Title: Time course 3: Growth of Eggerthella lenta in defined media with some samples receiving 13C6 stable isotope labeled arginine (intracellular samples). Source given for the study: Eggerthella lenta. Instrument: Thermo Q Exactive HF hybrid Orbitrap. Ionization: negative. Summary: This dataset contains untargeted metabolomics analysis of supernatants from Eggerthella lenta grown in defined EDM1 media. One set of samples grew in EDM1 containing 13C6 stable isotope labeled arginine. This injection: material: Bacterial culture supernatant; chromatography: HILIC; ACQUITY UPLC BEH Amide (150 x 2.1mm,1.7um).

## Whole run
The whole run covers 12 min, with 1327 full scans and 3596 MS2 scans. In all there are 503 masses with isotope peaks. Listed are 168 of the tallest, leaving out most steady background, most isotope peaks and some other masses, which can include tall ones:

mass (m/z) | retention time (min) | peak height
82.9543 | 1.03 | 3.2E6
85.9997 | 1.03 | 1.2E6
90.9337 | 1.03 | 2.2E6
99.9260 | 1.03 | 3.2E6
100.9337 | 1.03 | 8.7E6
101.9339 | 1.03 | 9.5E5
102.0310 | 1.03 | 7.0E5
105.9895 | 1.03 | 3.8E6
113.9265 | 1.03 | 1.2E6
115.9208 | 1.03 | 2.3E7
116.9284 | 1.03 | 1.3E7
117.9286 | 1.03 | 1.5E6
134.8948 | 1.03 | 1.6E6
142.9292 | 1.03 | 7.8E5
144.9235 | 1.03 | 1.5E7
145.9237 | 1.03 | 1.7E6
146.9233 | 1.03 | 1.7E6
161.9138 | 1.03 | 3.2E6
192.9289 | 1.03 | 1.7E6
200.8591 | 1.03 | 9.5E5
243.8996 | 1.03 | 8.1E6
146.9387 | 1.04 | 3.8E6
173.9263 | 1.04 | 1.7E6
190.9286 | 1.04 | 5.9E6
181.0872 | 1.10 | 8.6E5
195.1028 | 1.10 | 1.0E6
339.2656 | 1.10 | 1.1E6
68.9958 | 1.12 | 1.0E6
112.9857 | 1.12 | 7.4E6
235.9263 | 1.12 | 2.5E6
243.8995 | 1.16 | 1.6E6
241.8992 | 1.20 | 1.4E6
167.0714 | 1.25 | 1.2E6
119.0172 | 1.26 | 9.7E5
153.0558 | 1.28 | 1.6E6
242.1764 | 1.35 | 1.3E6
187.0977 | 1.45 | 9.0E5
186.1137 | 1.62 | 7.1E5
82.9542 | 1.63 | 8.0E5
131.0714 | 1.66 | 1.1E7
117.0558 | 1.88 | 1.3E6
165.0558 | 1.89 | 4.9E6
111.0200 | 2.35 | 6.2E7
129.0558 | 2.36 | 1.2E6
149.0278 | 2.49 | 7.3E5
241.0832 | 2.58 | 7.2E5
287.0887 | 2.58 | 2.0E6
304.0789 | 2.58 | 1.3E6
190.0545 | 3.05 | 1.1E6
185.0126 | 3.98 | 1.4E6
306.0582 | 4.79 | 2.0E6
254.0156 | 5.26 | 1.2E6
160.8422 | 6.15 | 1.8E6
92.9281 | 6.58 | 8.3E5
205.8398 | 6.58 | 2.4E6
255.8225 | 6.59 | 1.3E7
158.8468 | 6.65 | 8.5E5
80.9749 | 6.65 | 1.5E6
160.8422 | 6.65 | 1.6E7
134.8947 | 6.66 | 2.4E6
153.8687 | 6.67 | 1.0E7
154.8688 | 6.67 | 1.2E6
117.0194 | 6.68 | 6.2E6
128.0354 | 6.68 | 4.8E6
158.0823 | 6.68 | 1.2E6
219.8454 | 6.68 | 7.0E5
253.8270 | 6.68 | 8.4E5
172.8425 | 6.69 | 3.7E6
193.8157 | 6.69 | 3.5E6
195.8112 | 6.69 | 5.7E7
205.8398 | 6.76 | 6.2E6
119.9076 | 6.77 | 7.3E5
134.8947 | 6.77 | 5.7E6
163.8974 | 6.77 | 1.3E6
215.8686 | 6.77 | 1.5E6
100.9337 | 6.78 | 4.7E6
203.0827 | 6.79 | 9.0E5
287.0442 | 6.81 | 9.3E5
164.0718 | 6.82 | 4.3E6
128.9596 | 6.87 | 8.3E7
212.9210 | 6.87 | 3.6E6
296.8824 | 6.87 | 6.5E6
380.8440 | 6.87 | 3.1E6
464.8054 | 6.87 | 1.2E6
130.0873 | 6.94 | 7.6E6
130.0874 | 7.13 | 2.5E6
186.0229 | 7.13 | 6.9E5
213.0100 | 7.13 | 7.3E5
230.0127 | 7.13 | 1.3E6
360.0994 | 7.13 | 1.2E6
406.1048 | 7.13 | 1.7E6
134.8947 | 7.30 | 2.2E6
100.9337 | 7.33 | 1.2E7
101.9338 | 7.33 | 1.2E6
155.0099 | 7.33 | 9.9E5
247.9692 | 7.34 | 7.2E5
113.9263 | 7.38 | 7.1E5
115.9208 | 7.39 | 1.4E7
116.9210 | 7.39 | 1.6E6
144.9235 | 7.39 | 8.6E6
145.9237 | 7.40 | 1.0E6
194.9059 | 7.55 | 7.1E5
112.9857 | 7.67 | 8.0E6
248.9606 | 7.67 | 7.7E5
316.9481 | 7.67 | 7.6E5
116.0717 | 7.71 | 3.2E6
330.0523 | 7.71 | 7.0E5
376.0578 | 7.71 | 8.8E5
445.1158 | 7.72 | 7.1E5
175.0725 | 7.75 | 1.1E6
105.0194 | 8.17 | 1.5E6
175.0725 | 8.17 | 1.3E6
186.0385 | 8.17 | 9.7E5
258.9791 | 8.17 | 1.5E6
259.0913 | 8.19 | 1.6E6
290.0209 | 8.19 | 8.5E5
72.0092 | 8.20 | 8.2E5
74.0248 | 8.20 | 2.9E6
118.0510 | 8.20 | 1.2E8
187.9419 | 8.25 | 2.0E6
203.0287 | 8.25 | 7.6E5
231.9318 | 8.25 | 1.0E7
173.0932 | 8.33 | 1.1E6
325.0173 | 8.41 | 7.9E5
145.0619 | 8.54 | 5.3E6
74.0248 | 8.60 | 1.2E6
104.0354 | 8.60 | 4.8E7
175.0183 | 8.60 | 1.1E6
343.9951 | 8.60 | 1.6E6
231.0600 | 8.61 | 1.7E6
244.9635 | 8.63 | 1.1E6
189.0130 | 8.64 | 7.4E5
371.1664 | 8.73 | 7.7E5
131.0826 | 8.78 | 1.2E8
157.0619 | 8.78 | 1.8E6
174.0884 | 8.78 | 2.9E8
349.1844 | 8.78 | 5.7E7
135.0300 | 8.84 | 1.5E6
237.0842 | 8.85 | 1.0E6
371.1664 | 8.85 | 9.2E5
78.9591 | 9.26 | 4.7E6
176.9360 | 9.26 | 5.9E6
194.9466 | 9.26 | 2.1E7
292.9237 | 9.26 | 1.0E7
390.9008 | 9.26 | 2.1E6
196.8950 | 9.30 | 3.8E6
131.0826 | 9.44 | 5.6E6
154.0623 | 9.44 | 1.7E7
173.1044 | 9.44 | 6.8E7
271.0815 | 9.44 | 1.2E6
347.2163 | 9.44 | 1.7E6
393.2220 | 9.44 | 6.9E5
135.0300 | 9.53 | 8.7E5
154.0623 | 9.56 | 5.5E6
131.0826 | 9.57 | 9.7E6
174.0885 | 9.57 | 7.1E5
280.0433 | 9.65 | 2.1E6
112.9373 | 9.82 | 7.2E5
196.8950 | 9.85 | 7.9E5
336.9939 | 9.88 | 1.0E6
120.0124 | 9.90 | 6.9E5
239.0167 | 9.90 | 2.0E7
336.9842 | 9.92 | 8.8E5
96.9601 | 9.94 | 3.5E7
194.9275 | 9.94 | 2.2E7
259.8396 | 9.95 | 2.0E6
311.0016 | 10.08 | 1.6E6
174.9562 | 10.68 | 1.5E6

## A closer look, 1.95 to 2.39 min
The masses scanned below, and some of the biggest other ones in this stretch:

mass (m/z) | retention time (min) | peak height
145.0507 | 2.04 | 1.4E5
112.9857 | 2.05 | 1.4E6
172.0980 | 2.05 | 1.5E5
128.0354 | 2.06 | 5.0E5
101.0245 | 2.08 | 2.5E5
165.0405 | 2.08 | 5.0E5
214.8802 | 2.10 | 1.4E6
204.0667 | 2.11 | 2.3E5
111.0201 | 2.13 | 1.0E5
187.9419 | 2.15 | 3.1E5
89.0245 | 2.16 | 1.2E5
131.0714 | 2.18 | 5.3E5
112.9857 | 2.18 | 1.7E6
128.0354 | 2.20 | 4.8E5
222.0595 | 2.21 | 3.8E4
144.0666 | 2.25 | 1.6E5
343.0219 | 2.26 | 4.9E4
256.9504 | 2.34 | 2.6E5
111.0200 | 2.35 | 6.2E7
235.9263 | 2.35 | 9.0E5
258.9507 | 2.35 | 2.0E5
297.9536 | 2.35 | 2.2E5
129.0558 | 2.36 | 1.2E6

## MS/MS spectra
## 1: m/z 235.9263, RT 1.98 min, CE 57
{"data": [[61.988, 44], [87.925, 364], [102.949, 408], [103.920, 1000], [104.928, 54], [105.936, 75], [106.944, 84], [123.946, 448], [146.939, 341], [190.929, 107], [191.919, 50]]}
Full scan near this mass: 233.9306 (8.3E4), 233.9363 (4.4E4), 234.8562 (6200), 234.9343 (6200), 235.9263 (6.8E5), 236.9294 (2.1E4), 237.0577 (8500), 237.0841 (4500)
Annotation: Reads as inorganic or metal-containing ion.

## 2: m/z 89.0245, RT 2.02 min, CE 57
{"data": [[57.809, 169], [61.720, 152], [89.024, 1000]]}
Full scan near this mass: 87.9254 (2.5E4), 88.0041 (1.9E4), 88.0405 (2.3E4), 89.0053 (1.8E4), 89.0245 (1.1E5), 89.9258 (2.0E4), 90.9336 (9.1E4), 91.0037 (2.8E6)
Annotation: Ion formula C3H5O3-; adduct and structure open. This scan alone may not settle the call.

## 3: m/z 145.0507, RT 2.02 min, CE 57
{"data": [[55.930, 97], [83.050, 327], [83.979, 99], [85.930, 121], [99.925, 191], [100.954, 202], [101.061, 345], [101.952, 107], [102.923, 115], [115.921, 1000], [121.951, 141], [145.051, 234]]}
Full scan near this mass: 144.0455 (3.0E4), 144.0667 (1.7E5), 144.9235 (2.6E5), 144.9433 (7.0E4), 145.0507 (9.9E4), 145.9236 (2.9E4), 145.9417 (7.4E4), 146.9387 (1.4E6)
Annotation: Ion formula C6H9O4-; adduct and structure open. Some main peaks are unassigned, so the spectrum may be mixed. The spectrum may be mixed.

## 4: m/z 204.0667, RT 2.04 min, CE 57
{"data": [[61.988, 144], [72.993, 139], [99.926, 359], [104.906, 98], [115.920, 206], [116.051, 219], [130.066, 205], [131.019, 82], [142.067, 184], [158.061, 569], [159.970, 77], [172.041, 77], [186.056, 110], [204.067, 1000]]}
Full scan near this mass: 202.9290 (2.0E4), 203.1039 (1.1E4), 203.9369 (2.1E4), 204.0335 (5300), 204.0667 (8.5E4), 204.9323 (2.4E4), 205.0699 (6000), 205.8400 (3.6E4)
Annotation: Ion formula C11H10NO3-; adduct and structure open.
Assigned peaks:
204.067 = C11H10NO3- (precursor)
186.056 = C11H8NO2- (H2O lost)
172.041 = C10H6NO2- (CH4O lost)
158.061 = C10H8NO- (CH2O2 lost)
142.067 = C10H8N- (CH2O3 lost)
130.066 = C9H8N- (C2H2O3 lost)
116.051 = C8H6N- (C3H4O3 lost)
72.993 = C2HO3- (C9H9N lost)

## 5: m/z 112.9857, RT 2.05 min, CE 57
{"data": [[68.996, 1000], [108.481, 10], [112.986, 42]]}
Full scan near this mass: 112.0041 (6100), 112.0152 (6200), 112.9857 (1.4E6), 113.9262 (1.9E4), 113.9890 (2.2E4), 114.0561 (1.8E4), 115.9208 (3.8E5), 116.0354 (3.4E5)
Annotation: Tentatively Trifluoroacetic acid, O=C(O)C(F)(F)F (C2HF3O2, [M-H]-). This scan alone may not settle the call.
Possible structures for C2HF3O2 [M-H]- (probability):
Trifluoroacetic acid, O=C(O)C(F)(F)F (0.59)
2,2-difluoro-2-hydroxyacetyl fluoride, O=C(F)C(O)(F)F (0.05)
3,3,4-trifluorodioxetane, FC1OOC1(F)F (0.03)
not listed (0.33)
Assigned peaks:
112.986 = C2F3O2- (precursor)
68.996 = CF3- (CO2 lost)

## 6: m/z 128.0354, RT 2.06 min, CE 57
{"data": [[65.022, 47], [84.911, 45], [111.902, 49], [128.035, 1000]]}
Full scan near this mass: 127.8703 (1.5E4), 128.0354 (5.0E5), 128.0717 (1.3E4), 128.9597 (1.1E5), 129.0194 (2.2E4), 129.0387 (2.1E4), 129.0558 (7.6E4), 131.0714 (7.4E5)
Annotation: Best ion formula, uncertain: C5H6NO3-.

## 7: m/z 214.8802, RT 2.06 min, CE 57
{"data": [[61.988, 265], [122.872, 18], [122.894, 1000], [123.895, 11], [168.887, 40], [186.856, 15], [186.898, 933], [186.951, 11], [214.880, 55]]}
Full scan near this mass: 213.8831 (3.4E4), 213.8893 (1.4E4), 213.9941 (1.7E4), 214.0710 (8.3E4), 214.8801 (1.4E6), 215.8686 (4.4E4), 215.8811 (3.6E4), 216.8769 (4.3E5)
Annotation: Reads as inorganic or metal-containing ion.

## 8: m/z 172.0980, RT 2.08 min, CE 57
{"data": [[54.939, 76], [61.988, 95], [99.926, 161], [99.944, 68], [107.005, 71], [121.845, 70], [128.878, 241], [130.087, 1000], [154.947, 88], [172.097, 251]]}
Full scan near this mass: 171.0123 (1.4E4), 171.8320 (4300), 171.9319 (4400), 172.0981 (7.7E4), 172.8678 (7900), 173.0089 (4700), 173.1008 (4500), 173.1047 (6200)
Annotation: Likely formula C8H15NO3 ([M-H]-, ion C8H14NO3-).
Possible structures for C8H15NO3 [M-H]- (probability):
N-acetyl-l-leucine, CC(=O)NC(CC(C)C)C(=O)O (0.22)
N-Acetyl-allo-isoleucine, CCC(C)C(NC(C)=O)C(=O)O (0.07)
N-acetyl-d-norleucine, CCCCC(NC(C)=O)C(=O)O (0.03)
not listed (0.68)
Assigned peaks:
172.097 = C8H14NO3- (precursor)
130.087 = C6H12NO2- (C2H2O lost)

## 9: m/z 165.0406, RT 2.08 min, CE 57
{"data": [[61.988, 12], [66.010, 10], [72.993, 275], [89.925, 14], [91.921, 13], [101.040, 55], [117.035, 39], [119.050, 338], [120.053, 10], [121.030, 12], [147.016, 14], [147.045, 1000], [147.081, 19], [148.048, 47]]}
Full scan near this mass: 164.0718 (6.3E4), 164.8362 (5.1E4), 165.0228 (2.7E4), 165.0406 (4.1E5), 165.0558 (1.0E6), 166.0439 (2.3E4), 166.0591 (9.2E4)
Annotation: Best ion formula, uncertain: C5H9O6-. This spectrum alone may not be enough to confirm it. Some main peaks are unassigned, so the spectrum may be mixed. The spectrum may be mixed.

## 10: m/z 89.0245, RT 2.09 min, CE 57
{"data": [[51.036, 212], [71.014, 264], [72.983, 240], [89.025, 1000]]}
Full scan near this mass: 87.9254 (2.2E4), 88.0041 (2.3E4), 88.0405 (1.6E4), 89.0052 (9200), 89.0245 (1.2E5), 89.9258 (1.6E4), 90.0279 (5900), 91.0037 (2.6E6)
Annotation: Likely formula C3H6O3 ([M-H]-, ion C3H5O3-).

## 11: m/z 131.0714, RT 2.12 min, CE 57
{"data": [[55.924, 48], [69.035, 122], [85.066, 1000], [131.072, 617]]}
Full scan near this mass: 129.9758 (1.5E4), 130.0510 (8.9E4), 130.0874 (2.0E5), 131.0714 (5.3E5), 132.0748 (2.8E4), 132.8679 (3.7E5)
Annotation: Ion formula C6H11O3-; adduct and structure open.
Assigned peaks:
131.072 = C6H11O3- (precursor)
85.066 = C5H9O- (CH2O2 lost)
69.035 = C4H5O- (C2H6O2 lost)

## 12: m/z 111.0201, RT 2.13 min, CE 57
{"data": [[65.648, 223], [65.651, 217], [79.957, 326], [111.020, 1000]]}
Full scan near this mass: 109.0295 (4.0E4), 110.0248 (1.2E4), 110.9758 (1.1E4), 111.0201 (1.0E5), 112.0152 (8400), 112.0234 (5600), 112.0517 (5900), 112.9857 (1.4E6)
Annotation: Ion formula C4H3N2O2-; adduct and structure open. This scan alone may not settle the call.

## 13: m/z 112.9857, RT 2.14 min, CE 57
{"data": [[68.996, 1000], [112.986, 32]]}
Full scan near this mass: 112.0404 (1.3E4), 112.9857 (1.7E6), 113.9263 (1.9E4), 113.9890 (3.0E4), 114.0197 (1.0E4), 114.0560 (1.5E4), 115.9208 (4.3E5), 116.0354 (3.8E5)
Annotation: Tentatively Trifluoroacetic acid, O=C(O)C(F)(F)F (C2HF3O2, [M-H]-). Likely class: Carboxylic acids and derivatives. This scan alone may not settle the call.
Possible structures for C2HF3O2 [M-H]- (probability):
Trifluoroacetic acid, O=C(O)C(F)(F)F (0.55)
2,2-difluoro-2-hydroxyacetyl fluoride, O=C(F)C(O)(F)F (0.06)
difluoromethyl carbonofluoridate, O=C(F)OC(F)F (0.03)
not listed (0.36)
Assigned peaks:
112.986 = C2F3O2- (precursor)
68.996 = CF3- (CO2 lost)

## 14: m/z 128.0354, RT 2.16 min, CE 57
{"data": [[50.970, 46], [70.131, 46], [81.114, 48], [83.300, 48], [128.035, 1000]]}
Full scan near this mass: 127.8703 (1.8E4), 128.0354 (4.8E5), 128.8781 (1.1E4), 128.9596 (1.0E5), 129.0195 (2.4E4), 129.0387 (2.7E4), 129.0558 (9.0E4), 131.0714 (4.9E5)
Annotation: Ion formula C5H6NO3-; adduct and structure open. This scan alone may not settle the call.

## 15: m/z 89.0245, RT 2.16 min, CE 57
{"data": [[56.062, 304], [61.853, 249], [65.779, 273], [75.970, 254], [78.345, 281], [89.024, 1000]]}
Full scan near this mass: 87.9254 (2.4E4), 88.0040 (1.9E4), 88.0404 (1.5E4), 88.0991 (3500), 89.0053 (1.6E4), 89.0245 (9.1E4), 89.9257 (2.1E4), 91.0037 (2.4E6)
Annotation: Ion formula C3H5O3-; adduct and structure open. This scan alone may not settle the call. Some main peaks are unassigned, so the spectrum may be mixed.

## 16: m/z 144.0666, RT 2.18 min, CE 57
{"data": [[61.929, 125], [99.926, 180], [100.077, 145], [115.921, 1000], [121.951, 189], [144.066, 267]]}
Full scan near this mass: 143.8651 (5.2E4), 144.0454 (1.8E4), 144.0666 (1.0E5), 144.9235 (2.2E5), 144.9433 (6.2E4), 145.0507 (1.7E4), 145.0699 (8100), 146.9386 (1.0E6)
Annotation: Ion formula C6H10NO3-; adduct and structure open. This scan alone may not settle the call.

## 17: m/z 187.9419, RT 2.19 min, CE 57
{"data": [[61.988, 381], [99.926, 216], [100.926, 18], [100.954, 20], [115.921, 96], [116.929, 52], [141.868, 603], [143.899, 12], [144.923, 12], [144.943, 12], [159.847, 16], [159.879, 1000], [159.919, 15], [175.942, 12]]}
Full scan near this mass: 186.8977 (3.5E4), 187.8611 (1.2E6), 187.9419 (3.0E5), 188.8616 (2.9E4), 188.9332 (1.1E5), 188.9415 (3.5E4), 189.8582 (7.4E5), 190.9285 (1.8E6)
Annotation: Reads as inorganic or metal-containing ion. The spectrum may be mixed.

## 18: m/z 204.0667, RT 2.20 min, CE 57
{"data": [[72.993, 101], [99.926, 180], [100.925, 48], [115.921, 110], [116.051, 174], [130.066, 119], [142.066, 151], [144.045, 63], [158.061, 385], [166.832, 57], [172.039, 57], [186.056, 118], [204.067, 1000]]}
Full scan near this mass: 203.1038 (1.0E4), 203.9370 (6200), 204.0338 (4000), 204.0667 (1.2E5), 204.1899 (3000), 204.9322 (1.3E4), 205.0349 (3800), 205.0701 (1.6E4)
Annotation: Ion formula C11H10NO3-; adduct and structure open.
Assigned peaks:
204.067 = C11H10NO3- (precursor)
186.056 = C11H8NO2- (H2O lost)
158.061 = C10H8NO- (CH2O2 lost)
144.045 = C9H6NO- (C2H4O2 lost)
142.066 = C10H8N- (CH2O3 lost)
130.066 = C9H8N- (C2H2O3 lost)
116.051 = C8H6N- (C3H4O3 lost)
72.993 = C2HO3- (C9H9N lost)

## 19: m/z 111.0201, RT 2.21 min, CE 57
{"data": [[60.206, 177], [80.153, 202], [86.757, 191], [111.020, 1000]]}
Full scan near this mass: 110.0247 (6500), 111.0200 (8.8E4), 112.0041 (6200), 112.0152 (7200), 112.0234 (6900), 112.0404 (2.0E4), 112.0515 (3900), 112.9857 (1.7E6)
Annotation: Ion formula C4H3N2O2-; adduct and structure open. This scan alone may not settle the call.

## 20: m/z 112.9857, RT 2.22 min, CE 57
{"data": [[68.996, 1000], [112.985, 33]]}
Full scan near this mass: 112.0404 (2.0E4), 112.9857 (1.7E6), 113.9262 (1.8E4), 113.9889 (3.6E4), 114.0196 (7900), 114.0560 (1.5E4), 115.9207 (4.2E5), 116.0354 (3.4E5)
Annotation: Tentatively Trifluoroacetic acid, O=C(O)C(F)(F)F (C2HF3O2, [M-H]-). This scan alone may not settle the call.
Possible structures for C2HF3O2 [M-H]- (probability):
Trifluoroacetic acid, O=C(O)C(F)(F)F (0.70)
not listed (0.30)
Assigned peaks:
112.985 = C2F3O2- (precursor)
68.996 = CF3- (CO2 lost)

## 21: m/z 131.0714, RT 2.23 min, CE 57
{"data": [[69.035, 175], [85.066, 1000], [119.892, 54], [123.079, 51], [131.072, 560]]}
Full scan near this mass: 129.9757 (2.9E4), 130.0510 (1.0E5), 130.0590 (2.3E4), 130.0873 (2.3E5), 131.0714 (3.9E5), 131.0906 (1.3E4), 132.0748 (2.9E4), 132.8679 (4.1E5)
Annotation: Ion formula C6H11O3-; adduct and structure open.
Assigned peaks:
131.072 = C6H11O3- (precursor)
85.066 = C5H9O- (CH2O2 lost)
69.035 = C4H5O- (C2H6O2 lost)

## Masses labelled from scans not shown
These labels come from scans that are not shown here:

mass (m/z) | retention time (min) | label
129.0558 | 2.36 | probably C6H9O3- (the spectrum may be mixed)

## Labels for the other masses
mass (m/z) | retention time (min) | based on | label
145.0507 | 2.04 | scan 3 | probably C6H9O4- (the spectrum may be mixed)
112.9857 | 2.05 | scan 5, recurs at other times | tentatively Trifluoroacetic acid, C2HF3O2 [M-H]-, usually a lab contaminant (perhaps background, or a peak's tail)
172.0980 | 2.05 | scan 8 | probably C8H15NO3 [M-H]-
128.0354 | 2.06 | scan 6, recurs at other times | tentatively C5H6NO3- (perhaps background, or a peak's tail)
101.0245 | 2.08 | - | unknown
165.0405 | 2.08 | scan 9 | tentatively C5H9O6- (the spectrum may be mixed)
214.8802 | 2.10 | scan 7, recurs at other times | probably an inorganic or metal-containing ion (perhaps background, or a peak's tail)
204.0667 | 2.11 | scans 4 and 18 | C11H10NO3-
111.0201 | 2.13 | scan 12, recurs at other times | probably C4H3N2O2- (perhaps background, or a peak's tail)
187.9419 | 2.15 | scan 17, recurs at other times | probably an inorganic or metal-containing ion (perhaps background, or a peak's tail)
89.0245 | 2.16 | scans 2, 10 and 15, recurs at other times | probably C3H6O3 [M-H]- (perhaps background, or a peak's tail)
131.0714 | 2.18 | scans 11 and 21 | C6H11O3-
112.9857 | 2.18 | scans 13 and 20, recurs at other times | tentatively Trifluoroacetic acid, C2HF3O2 [M-H]-, usually a lab contaminant (perhaps background, or a peak's tail)
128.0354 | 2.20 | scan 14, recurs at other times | probably C5H6NO3- (perhaps background, or a peak's tail)
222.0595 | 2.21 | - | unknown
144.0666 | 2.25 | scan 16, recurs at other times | probably C6H10NO3- (perhaps background, or a peak's tail)
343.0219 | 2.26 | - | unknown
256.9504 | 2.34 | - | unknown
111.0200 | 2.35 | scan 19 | probably C4H3N2O2-
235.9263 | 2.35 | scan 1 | probably an inorganic or metal-containing ion
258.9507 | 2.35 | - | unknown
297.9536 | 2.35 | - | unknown